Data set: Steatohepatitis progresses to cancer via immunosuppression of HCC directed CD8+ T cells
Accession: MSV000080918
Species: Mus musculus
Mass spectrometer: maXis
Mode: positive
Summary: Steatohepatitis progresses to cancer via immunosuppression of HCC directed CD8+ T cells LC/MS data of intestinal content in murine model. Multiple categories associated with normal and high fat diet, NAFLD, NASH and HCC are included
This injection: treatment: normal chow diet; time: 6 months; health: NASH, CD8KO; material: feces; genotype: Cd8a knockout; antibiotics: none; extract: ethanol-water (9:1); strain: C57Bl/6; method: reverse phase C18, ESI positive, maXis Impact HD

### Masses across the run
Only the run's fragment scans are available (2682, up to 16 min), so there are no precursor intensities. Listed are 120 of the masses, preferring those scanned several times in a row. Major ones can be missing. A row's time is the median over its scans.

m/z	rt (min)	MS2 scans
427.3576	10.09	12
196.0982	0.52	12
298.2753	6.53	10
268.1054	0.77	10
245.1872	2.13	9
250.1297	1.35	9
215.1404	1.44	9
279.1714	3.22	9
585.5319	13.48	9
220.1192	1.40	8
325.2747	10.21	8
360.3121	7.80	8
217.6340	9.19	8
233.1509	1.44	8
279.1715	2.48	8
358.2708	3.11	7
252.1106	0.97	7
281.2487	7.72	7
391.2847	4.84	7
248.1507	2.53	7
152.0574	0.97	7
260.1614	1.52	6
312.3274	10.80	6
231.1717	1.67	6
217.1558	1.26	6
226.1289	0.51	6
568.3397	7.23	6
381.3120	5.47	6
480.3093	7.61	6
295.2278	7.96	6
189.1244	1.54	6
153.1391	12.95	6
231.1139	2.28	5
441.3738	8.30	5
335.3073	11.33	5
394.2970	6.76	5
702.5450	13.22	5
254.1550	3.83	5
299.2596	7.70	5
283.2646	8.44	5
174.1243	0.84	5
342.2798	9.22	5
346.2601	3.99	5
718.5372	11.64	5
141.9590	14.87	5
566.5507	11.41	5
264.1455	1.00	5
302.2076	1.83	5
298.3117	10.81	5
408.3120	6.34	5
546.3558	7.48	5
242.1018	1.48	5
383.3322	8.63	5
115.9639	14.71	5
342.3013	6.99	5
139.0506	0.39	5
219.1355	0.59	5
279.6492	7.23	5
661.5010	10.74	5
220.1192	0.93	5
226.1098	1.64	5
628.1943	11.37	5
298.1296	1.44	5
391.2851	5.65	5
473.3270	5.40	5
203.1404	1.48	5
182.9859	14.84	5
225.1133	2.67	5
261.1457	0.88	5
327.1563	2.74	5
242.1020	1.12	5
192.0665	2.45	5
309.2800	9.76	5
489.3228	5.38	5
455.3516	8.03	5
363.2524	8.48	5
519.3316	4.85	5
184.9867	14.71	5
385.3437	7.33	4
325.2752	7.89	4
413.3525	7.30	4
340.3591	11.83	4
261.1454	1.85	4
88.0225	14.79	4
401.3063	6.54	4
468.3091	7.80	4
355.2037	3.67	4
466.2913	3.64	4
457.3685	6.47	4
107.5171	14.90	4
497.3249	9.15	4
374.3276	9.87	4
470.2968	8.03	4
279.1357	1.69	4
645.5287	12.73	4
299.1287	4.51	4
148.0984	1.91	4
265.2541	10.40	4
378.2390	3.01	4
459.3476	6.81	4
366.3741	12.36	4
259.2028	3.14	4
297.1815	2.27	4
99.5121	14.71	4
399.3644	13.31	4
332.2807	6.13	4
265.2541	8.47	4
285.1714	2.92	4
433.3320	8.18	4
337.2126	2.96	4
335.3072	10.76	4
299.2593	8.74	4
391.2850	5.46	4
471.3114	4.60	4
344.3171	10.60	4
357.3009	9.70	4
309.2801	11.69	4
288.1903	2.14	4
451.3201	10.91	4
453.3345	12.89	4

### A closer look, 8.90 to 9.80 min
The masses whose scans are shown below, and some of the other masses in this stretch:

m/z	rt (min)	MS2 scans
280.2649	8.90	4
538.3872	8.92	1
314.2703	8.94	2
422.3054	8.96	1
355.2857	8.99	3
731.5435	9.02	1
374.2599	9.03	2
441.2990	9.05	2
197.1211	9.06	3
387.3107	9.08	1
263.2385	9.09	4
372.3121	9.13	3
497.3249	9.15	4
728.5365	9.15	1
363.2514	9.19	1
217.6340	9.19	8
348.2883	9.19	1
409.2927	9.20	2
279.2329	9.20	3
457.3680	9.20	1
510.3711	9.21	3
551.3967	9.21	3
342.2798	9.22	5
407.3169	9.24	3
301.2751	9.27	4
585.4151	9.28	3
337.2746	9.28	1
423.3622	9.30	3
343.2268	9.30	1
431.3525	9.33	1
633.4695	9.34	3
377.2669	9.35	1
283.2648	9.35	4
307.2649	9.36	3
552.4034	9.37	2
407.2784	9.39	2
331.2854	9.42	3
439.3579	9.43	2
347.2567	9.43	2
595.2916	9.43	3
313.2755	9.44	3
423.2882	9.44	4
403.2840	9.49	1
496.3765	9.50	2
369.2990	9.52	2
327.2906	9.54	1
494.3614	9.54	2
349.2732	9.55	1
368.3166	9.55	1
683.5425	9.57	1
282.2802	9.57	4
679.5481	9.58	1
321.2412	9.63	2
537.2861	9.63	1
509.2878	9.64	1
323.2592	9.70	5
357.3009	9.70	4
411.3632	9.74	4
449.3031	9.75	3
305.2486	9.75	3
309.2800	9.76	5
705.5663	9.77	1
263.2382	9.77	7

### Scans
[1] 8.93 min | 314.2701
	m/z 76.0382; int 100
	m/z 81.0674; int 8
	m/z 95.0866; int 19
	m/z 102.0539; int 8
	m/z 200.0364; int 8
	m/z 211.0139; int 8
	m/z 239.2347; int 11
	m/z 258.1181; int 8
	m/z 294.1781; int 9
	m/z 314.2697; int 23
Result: [M+H]+ of C18H35NO3; a weak lead is N-palmitoylglycine, CCCCCCCCCCCCCCCC(=O)NCC(=O)O or something close to it. Likely class: Carboxylic acids and derivatives.
Peak formulas, by exact mass:
  314.2697 precursor
  102.0539 C4H8NO2+
  95.0866 C7H11+
  76.0382 C2H6NO2+

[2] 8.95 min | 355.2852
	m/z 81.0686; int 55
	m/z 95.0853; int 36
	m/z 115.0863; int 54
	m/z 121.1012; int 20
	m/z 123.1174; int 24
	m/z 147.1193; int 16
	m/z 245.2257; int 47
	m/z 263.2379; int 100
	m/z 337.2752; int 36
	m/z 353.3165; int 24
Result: Likely the lipid MG 18:2 (C21H38O4, [M+H]+).
Peak formulas, by exact mass:
  337.2752 C21H37O3+ (H2O lost)
  263.2379 C18H31O+ (C3H8O3 lost)
  245.2257 C18H29+
  123.1174 C9H15+
  121.1012 C9H13+
  95.0853 C7H11+

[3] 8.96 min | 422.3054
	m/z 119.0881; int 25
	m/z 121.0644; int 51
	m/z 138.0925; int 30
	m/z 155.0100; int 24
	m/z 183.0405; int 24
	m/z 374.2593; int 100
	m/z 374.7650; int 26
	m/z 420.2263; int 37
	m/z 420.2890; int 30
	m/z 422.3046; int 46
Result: Best ion formula, uncertain: C28H40NO2+.

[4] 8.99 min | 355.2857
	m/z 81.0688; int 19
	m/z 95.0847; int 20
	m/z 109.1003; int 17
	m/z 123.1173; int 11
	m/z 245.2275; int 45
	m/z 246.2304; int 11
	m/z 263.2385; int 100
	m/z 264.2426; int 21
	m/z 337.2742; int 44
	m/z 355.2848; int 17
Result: MG 18:2, C21H38O4, [M+H]+ (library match). Double-bond position and branching are not determined.
Peak formulas, by exact mass:
  355.2848 precursor
  337.2742 C21H37O3+ (H2O lost)
  263.2385 C18H31O+ (C3H8O3 lost)
  245.2275 C18H29+
  123.1173 C9H15+
  109.1003 C8H13+
  95.0847 C7H11+
  81.0688 C6H9+

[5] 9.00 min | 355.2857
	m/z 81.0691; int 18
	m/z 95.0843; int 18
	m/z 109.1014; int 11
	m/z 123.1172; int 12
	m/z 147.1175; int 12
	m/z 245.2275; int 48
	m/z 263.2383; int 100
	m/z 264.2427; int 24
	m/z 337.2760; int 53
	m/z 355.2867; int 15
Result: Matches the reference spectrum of MG 18:2: C21H38O4, ion [M+H]+. (monoacylglycerol).
Peak formulas, by exact mass:
  355.2867 precursor
  337.2760 C21H37O3+ (H2O lost)
  263.2383 C18H31O+ (C3H8O3 lost)
  245.2275 C18H29+
  147.1175 C11H15+
  123.1172 C9H15+
  109.1014 C8H13+
  81.0691 C6H9+

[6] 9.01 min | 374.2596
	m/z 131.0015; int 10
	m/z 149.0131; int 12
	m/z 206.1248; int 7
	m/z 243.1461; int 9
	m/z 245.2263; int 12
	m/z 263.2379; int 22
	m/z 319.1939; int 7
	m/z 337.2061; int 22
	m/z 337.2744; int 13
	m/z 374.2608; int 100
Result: Formula: undetermined. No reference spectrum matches.

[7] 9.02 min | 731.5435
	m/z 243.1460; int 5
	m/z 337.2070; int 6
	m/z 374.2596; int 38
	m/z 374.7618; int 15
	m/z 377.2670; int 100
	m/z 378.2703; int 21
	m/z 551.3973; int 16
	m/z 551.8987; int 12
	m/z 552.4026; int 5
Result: Appears at about the same time as scan 2, and together they fit one molecule, C21H38O4, as [M+H]+ there and [2M+Na]+ here. The ion is then C42H76NaO8+.

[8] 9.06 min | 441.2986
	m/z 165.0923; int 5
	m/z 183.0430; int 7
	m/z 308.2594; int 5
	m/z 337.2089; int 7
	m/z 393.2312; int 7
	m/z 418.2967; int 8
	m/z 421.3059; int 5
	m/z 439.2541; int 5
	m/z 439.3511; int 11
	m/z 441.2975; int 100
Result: Formula: undetermined. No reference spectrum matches.

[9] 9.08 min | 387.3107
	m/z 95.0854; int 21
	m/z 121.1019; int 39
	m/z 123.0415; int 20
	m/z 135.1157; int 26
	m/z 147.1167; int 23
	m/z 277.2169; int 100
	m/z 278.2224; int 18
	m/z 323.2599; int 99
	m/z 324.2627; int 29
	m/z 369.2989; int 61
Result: Best ion formula, uncertain: C22H43O5+.

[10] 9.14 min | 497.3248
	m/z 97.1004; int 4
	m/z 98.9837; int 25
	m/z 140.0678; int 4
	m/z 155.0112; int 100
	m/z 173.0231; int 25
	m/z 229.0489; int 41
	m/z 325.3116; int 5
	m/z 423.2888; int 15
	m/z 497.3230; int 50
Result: [M+H]+ of LPG O-18:1, C24H49O8P.
Peak formulas, by exact mass:
  497.3230 precursor
  423.2888 C21H44O6P+ (C3H6O2 lost)
  325.3116 C21H41O2+
  155.0112 C3H8O5P+
  98.9837 H4O4P+
  97.1004 C7H13+

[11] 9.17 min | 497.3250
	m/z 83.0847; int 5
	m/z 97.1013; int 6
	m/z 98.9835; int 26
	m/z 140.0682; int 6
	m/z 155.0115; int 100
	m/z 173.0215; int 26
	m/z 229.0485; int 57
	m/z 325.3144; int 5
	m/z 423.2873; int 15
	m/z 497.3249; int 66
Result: [M+H]+ of LPG O-18:1, C24H49O8P.
Peak formulas, by exact mass:
  497.3249 precursor
  423.2873 C21H44O6P+ (C3H6O2 lost)
  173.0215 C3H10O6P+
  155.0115 C3H8O5P+
  98.9835 H4O4P+
  97.1013 C7H13+
  83.0847 C6H11+

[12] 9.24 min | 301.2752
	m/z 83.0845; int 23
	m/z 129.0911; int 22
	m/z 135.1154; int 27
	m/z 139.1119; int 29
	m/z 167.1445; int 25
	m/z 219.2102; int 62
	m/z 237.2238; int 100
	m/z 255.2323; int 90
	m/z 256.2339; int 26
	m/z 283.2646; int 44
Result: Likely formula C18H36O3 ([M+H]+, ion C18H37O3+).
Peak formulas, by exact mass:
  283.2646 C18H35O2+ (H2O lost)
  255.2323 C16H31O2+ (C2H6O lost)
  237.2238 C16H29O+
  219.2102 C16H27+
  139.1119 C9H15O+
  129.0911 C7H13O2+
  83.0845 C6H11+

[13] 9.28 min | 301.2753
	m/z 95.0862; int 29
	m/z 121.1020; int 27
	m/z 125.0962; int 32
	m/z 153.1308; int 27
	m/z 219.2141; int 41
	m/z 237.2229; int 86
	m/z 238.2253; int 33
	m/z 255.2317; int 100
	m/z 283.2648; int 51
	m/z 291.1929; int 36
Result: Likely formula C18H36O3 ([M+H]+, ion C18H37O3+). Likely class: Fatty Acyls.
Peak formulas, by exact mass:
  283.2648 C18H35O2+ (H2O lost)
  255.2317 C16H31O2+ (C2H6O lost)
  237.2229 C16H29O+
  125.0962 C8H13O+
  121.1020 C9H13+
  95.0862 C7H11+
Possible structures for C18H36O3 [M+H]+ (probability):
  ethyl 10-hydroxyhexadecanoate, CCCCCCC(O)CCCCCCCCC(=O)OCC: 0.06
  ethyl 11-hydroxyhexadecanoate, CCCCCC(O)CCCCCCCCCC(=O)OCC: 0.05
  ethyl 16-hydroxyhexadecanoate, CCOC(=O)CCCCCCCCCCCCCCCO: 0.04
  other: 0.85

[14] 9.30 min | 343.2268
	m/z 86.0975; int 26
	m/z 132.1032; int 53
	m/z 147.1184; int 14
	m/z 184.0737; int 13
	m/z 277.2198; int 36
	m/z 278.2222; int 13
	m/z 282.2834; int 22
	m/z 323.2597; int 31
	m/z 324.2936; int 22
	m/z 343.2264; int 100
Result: Low-mass fragments fit 147.1184 C11H15+, 132.1032 C6H14NO2+, 86.0975 C5H12N+. Formula: undetermined. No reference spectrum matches.

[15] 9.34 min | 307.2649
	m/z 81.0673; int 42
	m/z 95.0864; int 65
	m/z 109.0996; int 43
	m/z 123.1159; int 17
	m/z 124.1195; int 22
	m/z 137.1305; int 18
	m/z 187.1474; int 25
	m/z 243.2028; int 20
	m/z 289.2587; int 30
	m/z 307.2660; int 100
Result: The ion is C20H35O2+. Much of the strong signal is not assigned to this ion.

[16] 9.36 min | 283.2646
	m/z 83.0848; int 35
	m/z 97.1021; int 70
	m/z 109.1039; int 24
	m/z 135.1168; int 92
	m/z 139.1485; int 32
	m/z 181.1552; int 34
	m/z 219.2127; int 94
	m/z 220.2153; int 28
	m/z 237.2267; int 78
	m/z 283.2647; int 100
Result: Likely the lipid FA 16:1 ethyl ester (C18H34O2, [M+H]+).

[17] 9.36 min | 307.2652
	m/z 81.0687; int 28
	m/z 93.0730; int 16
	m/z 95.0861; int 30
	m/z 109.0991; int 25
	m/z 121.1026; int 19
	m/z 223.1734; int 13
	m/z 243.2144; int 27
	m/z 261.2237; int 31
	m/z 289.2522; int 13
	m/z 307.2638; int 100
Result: Tentatively the lipid FA 18:3 ethyl ester (C20H34O2, [M+H]+).

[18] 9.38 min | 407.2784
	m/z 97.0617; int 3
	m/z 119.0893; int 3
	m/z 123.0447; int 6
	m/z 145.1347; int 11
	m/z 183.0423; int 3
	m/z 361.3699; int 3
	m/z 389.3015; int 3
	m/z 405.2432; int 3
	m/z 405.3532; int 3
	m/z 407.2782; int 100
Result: Best ion formula, uncertain: C24H39O5+. This spectrum alone may not be enough to confirm it.

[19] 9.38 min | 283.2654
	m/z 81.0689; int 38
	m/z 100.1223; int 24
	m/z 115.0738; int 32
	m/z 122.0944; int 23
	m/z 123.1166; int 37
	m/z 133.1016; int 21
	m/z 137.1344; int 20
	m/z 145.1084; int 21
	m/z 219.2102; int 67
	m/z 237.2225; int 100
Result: Precursor loses C2H6O to 237.2225. Candidate ion formulas, none certain: C18H35O2+ 0.32. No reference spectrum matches.

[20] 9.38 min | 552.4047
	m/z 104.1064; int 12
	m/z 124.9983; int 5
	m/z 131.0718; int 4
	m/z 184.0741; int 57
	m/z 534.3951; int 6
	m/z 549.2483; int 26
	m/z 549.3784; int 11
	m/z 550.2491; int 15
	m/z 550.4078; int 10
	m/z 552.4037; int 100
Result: Lipid: LPC 20:0 (C28H58NO7P, [M+H]+). Branching and the place of the chain on the backbone are not determined.
Peak formulas, by exact mass:
  552.4037 precursor
  534.3951 C28H57NO6P+ (H2O lost)
  184.0741 C5H15NO4P+
  131.0718 C6H11O3+
  104.1064 C5H14NO+

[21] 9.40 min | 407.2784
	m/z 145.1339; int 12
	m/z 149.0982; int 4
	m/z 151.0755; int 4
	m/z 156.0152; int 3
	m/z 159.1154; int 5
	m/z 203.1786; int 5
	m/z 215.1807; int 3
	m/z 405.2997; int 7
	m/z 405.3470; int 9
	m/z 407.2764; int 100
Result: Formula: undetermined. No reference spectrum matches.

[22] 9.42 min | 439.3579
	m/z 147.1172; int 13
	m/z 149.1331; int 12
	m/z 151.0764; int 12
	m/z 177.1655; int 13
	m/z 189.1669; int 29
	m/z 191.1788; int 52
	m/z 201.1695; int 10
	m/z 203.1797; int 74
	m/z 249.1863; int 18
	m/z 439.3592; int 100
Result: The ion is C30H47O2+.
Peak formulas, by exact mass:
  249.1863 C16H25O2+
  203.1797 C15H23+
  191.1788 C14H23+
  177.1655 C13H21+
  151.0764 C9H11O2+
  149.1331 C11H17+
  147.1172 C11H15+

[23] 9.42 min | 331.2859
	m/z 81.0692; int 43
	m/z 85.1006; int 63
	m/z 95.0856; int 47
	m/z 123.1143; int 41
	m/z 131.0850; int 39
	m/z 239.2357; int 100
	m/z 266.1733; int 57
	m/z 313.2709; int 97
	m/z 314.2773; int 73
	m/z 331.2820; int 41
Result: Best ion formula, uncertain: C19H39O4+. Much of the strong signal is not assigned to this ion.

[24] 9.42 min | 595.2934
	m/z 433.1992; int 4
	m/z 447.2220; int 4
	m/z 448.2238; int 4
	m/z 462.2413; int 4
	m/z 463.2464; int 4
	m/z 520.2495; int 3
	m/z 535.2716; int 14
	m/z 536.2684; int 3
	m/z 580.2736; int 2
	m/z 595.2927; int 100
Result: Best ion formula, uncertain: C35H39N4O5+.
Peak formulas, by exact mass:
  595.2927 precursor
  535.2716 C33H35N4O3+ (C2H4O2 lost)
  520.2495 C34H34NO4+ (CH5N3O lost)
  448.2238 C26H30N3O4+
  447.2220 C29H27N4O+

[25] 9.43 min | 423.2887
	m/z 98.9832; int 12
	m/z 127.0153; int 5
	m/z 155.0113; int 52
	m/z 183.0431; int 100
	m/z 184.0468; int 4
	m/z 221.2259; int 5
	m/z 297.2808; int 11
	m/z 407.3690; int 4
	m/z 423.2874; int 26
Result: Likely formula C21H43O6P ([M+H]+, ion C21H44O6P+). A better scan would help confirm this.
Peak formulas, by exact mass:
  423.2874 precursor
  297.2808 C19H37O2+
  221.2259 C16H29+
  155.0113 C3H8O5P+
  127.0153 C2H8O4P+
  98.9832 H4O4P+
Possible structures for C21H43O6P [M+H]+ (probability):
  CCCCCCCCCCCCCCCC1OCC(COP(=O)(OC)OC)O1: 0.20
  2,3-dihydroxypropyl [(Z)-octadec-9-enyl] hydrogen phosphate, CCCCCCCCC=CCCCCCCCCOP(=O)(O)OCC(O)CO: 0.04
  other: 0.76

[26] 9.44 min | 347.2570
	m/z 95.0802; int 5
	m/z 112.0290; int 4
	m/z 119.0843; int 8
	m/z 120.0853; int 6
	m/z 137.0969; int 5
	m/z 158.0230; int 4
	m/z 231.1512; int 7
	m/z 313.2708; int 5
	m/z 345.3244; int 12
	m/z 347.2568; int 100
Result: Best ion formula, uncertain: C22H35O3+. A better scan would help confirm this.

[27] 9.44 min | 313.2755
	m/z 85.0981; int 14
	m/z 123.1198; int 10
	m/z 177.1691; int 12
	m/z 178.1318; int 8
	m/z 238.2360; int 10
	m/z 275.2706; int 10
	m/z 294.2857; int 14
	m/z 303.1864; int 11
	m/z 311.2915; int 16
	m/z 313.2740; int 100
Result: Best ion formula, uncertain: C19H37O3+. A better scan would help confirm this.

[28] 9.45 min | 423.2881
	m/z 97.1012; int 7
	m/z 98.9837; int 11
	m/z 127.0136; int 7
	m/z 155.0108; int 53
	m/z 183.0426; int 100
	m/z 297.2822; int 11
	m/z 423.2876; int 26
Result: Likely formula C21H43O6P ([M+H]+, ion C21H44O6P+). A better scan would help confirm this.
Peak formulas, by exact mass:
  423.2876 precursor
  183.0426 C5H12O5P+
  155.0108 C3H8O5P+
  98.9837 H4O4P+
  97.1012 C7H13+
Possible structures for C21H43O6P [M+H]+ (probability):
  CCCCCCCCCCCCCCCC1OCC(COP(=O)(OC)OC)O1: 0.20
  2,3-dihydroxypropyl [(Z)-octadec-9-enyl] hydrogen phosphate, CCCCCCCCC=CCCCCCCCCOP(=O)(O)OCC(O)CO: 0.04
  other: 0.76

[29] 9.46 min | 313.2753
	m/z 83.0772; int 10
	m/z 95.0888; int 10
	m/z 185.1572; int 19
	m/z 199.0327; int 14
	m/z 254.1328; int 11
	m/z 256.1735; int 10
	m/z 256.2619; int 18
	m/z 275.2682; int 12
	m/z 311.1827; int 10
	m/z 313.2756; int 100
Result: The ion is C19H37O3+. A better scan would help confirm this.

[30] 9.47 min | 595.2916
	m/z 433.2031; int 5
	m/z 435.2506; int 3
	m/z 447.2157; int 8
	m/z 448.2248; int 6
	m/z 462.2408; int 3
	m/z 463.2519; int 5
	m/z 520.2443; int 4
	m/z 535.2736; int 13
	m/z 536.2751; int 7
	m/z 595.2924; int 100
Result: Best ion formula, uncertain: C35H39N4O5+.
Peak formulas, by exact mass:
  595.2924 precursor
  535.2736 C33H35N4O3+ (C2H4O2 lost)
  463.2519 C30H31N4O+
  435.2506 C28H35O4+

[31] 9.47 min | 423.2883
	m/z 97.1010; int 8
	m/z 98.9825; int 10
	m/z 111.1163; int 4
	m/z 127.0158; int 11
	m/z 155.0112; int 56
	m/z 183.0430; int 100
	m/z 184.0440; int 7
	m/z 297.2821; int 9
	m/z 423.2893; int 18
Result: Likely formula C21H43O6P ([M+H]+, ion C21H44O6P+). A better scan would help confirm this.
Peak formulas, by exact mass:
  423.2893 precursor
  155.0112 C3H8O5P+
  127.0158 C2H8O4P+
  111.1163 C8H15+
  97.1010 C7H13+
Possible structures for C21H43O6P [M+H]+ (probability):
  CCCCCCCCCCCCCCCC1OCC(COP(=O)(OC)OC)O1: 0.20
  2,3-dihydroxypropyl [(Z)-octadec-9-enyl] hydrogen phosphate, CCCCCCCCC=CCCCCCCCCOP(=O)(O)OCC(O)CO: 0.04
  other: 0.76

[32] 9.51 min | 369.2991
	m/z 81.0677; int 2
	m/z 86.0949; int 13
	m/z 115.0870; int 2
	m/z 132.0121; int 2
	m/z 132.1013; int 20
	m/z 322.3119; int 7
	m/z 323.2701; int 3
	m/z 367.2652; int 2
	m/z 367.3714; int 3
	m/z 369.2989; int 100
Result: Low-mass fragments fit 115.0870 C5H11N2O+. Formula: undetermined. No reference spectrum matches.

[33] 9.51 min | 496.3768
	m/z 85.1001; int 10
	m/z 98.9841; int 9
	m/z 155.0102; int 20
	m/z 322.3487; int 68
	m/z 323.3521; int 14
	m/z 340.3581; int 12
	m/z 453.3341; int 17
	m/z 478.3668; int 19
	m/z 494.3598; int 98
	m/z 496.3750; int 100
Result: The ion is C25H55NO6P+. Likely class: Glycerophospholipids.
Peak formulas, by exact mass:
  496.3750 precursor
  478.3668 C25H53NO5P+ (H2O lost)
  453.3341 C23H50O6P+ (C2H5N lost)
  340.3581 C22H46NO+
  322.3487 C22H44N+
  155.0102 C3H8O5P+
  98.9841 H4O4P+
  85.1001 C6H13+

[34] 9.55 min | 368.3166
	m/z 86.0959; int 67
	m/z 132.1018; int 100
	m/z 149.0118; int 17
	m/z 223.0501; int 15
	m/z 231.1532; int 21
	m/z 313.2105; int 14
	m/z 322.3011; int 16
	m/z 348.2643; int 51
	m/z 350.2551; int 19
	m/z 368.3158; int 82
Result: Best ion formula, uncertain: C22H42NO3+.

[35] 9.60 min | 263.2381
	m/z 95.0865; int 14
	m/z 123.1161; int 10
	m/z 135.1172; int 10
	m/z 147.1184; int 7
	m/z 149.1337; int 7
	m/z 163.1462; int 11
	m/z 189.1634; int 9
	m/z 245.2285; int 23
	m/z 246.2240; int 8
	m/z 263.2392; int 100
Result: The ion is C18H31O+.
Peak formulas, by exact mass:
  263.2392 precursor
  245.2285 C18H29+ (H2O lost)
  189.1634 C14H21+ (C4H10O lost)
  149.1337 C11H17+
  147.1184 C11H15+
  135.1172 C10H15+
  123.1161 C9H15+
  95.0865 C7H11+

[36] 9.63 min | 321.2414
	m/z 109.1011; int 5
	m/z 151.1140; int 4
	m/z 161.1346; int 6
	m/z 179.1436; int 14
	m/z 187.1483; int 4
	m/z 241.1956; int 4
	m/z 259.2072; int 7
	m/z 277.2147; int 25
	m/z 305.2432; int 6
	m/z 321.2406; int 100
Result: The ion is C20H33O3+.
Peak formulas, by exact mass:
  321.2406 precursor
  277.2147 C18H29O2+ (C2H4O lost)
  259.2072 C18H27O+ (C2H6O2 lost)
  241.1956 C18H25+
  187.1483 C14H19+
  179.1436 C12H19O+
  109.1011 C8H13+

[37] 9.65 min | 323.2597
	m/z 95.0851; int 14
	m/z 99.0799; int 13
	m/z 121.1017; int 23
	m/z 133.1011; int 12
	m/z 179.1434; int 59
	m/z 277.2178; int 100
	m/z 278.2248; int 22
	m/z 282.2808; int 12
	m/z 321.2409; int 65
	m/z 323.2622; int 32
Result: Likely formula C20H34O3 ([M+H]+, ion C20H35O3+).
Peak formulas, by exact mass:
  323.2622 precursor
  277.2178 C18H29O2+ (C2H6O lost)
  179.1434 C12H19O+
  133.1011 C10H13+
  121.1017 C9H13+
  99.0799 C6H11O+
  95.0851 C7H11+

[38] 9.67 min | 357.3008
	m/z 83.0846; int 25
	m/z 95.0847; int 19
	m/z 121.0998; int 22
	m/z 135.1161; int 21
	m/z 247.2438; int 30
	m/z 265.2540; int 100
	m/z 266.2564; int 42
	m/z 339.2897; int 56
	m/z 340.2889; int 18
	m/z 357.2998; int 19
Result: Likely formula C21H40O4 ([M+H]+, ion C21H41O4+).
Peak formulas, by exact mass:
  357.2998 precursor
  339.2897 C21H39O3+ (H2O lost)
  265.2540 C18H33O+ (C3H8O3 lost)
  247.2438 C18H31+
  135.1161 C10H15+
  95.0847 C7H11+
  83.0846 C6H11+

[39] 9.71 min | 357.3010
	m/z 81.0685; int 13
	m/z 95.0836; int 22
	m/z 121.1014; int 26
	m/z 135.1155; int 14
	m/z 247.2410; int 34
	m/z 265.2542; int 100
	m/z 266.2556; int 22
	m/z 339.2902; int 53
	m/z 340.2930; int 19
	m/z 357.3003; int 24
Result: C21H40O4, seen as [M+H]+: MG 18:1. The chain is known only by its carbons and double bonds. Class: monoacylglycerol.
Peak formulas, by exact mass:
  357.3003 precursor
  339.2902 C21H39O3+ (H2O lost)
  265.2542 C18H33O+ (C3H8O3 lost)
  247.2410 C18H31+
  121.1014 C9H13+

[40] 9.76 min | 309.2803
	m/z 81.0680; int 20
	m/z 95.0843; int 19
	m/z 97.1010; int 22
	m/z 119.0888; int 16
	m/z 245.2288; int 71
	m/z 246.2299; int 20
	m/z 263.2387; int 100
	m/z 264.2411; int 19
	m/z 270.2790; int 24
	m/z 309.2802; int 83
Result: Likely formula C20H36O2 ([M+H]+, ion C20H37O2+). Likely class: Fatty Acyls.
Peak formulas, by exact mass:
  309.2802 precursor
  263.2387 C18H31O+ (C2H6O lost)
  245.2288 C18H29+
  97.1010 C7H13+

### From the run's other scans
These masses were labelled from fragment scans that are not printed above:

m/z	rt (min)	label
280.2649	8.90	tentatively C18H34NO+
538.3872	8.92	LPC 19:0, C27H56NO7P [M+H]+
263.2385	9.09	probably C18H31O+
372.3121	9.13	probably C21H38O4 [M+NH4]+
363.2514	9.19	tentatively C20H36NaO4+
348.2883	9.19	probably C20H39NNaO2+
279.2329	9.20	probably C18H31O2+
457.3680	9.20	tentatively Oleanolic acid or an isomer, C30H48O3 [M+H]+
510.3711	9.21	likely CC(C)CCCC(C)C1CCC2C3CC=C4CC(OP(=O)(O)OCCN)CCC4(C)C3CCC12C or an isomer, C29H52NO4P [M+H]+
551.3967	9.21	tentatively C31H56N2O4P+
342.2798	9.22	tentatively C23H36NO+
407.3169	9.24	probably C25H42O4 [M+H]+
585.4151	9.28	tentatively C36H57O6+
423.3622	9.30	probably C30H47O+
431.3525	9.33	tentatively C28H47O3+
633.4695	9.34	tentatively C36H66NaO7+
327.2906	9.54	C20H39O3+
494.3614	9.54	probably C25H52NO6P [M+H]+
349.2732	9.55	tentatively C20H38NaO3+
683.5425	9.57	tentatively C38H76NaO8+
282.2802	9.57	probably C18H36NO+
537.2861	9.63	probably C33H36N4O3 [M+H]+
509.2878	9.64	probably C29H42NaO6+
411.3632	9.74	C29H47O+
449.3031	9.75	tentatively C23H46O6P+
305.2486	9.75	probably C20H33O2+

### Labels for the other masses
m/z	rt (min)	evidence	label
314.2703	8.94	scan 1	tentatively N-palmitoylglycine or an isomer, C18H35NO3 [M+H]+
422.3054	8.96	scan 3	tentatively C28H40NO2+
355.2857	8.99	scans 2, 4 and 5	likely MG 18:2, C21H38O4 [M+H]+
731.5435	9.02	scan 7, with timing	probably [2M+Na]+ of the molecule that gives 355.2857 (likely MG 18:2)
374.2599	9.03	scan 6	unknown
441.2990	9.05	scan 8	unknown
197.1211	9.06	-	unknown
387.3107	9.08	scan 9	tentatively C22H43O5+
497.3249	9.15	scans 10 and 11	LPG O-18:1, C24H49O8P [M+H]+
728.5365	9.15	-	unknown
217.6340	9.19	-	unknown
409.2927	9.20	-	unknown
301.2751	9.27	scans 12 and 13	probably C18H36O3 [M+H]+
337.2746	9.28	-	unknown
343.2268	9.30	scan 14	unknown
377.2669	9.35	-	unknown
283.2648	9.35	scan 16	likely FA 16:1 ethyl ester, C18H34O2 [M+H]+
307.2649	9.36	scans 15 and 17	tentatively FA 18:3 ethyl ester, C20H34O2 [M+H]+
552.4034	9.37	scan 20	LPC 20:0, C28H58NO7P [M+H]+
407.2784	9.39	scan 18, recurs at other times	tentatively C24H39O5+ (perhaps background, or a peak's tail)
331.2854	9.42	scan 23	tentatively C19H39O4+ (the spectrum may be mixed)
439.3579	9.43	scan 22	C30H47O2+
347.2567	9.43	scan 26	tentatively C22H35O3+
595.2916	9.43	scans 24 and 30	tentatively C35H39N4O5+
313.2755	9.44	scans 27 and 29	tentatively C19H37O3+
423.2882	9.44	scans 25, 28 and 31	probably C21H43O6P [M+H]+
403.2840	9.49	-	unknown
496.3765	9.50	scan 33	C25H55NO6P+
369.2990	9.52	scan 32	unknown
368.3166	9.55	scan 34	tentatively C22H42NO3+
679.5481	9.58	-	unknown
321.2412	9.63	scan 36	C20H33O3+
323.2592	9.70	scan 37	probably C20H34O3 [M+H]+
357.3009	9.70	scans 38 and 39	putatively MG 18:1, C21H40O4 [M+H]+
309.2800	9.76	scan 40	probably C20H36O2 [M+H]+
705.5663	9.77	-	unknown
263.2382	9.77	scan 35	C18H31O+

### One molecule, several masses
- At 8.99 min, 2 masses probably come from one molecule, likely MG 18:2 (C21H38O4): 355.2857 [M+H]+ and 731.5435 [2M+Na]+.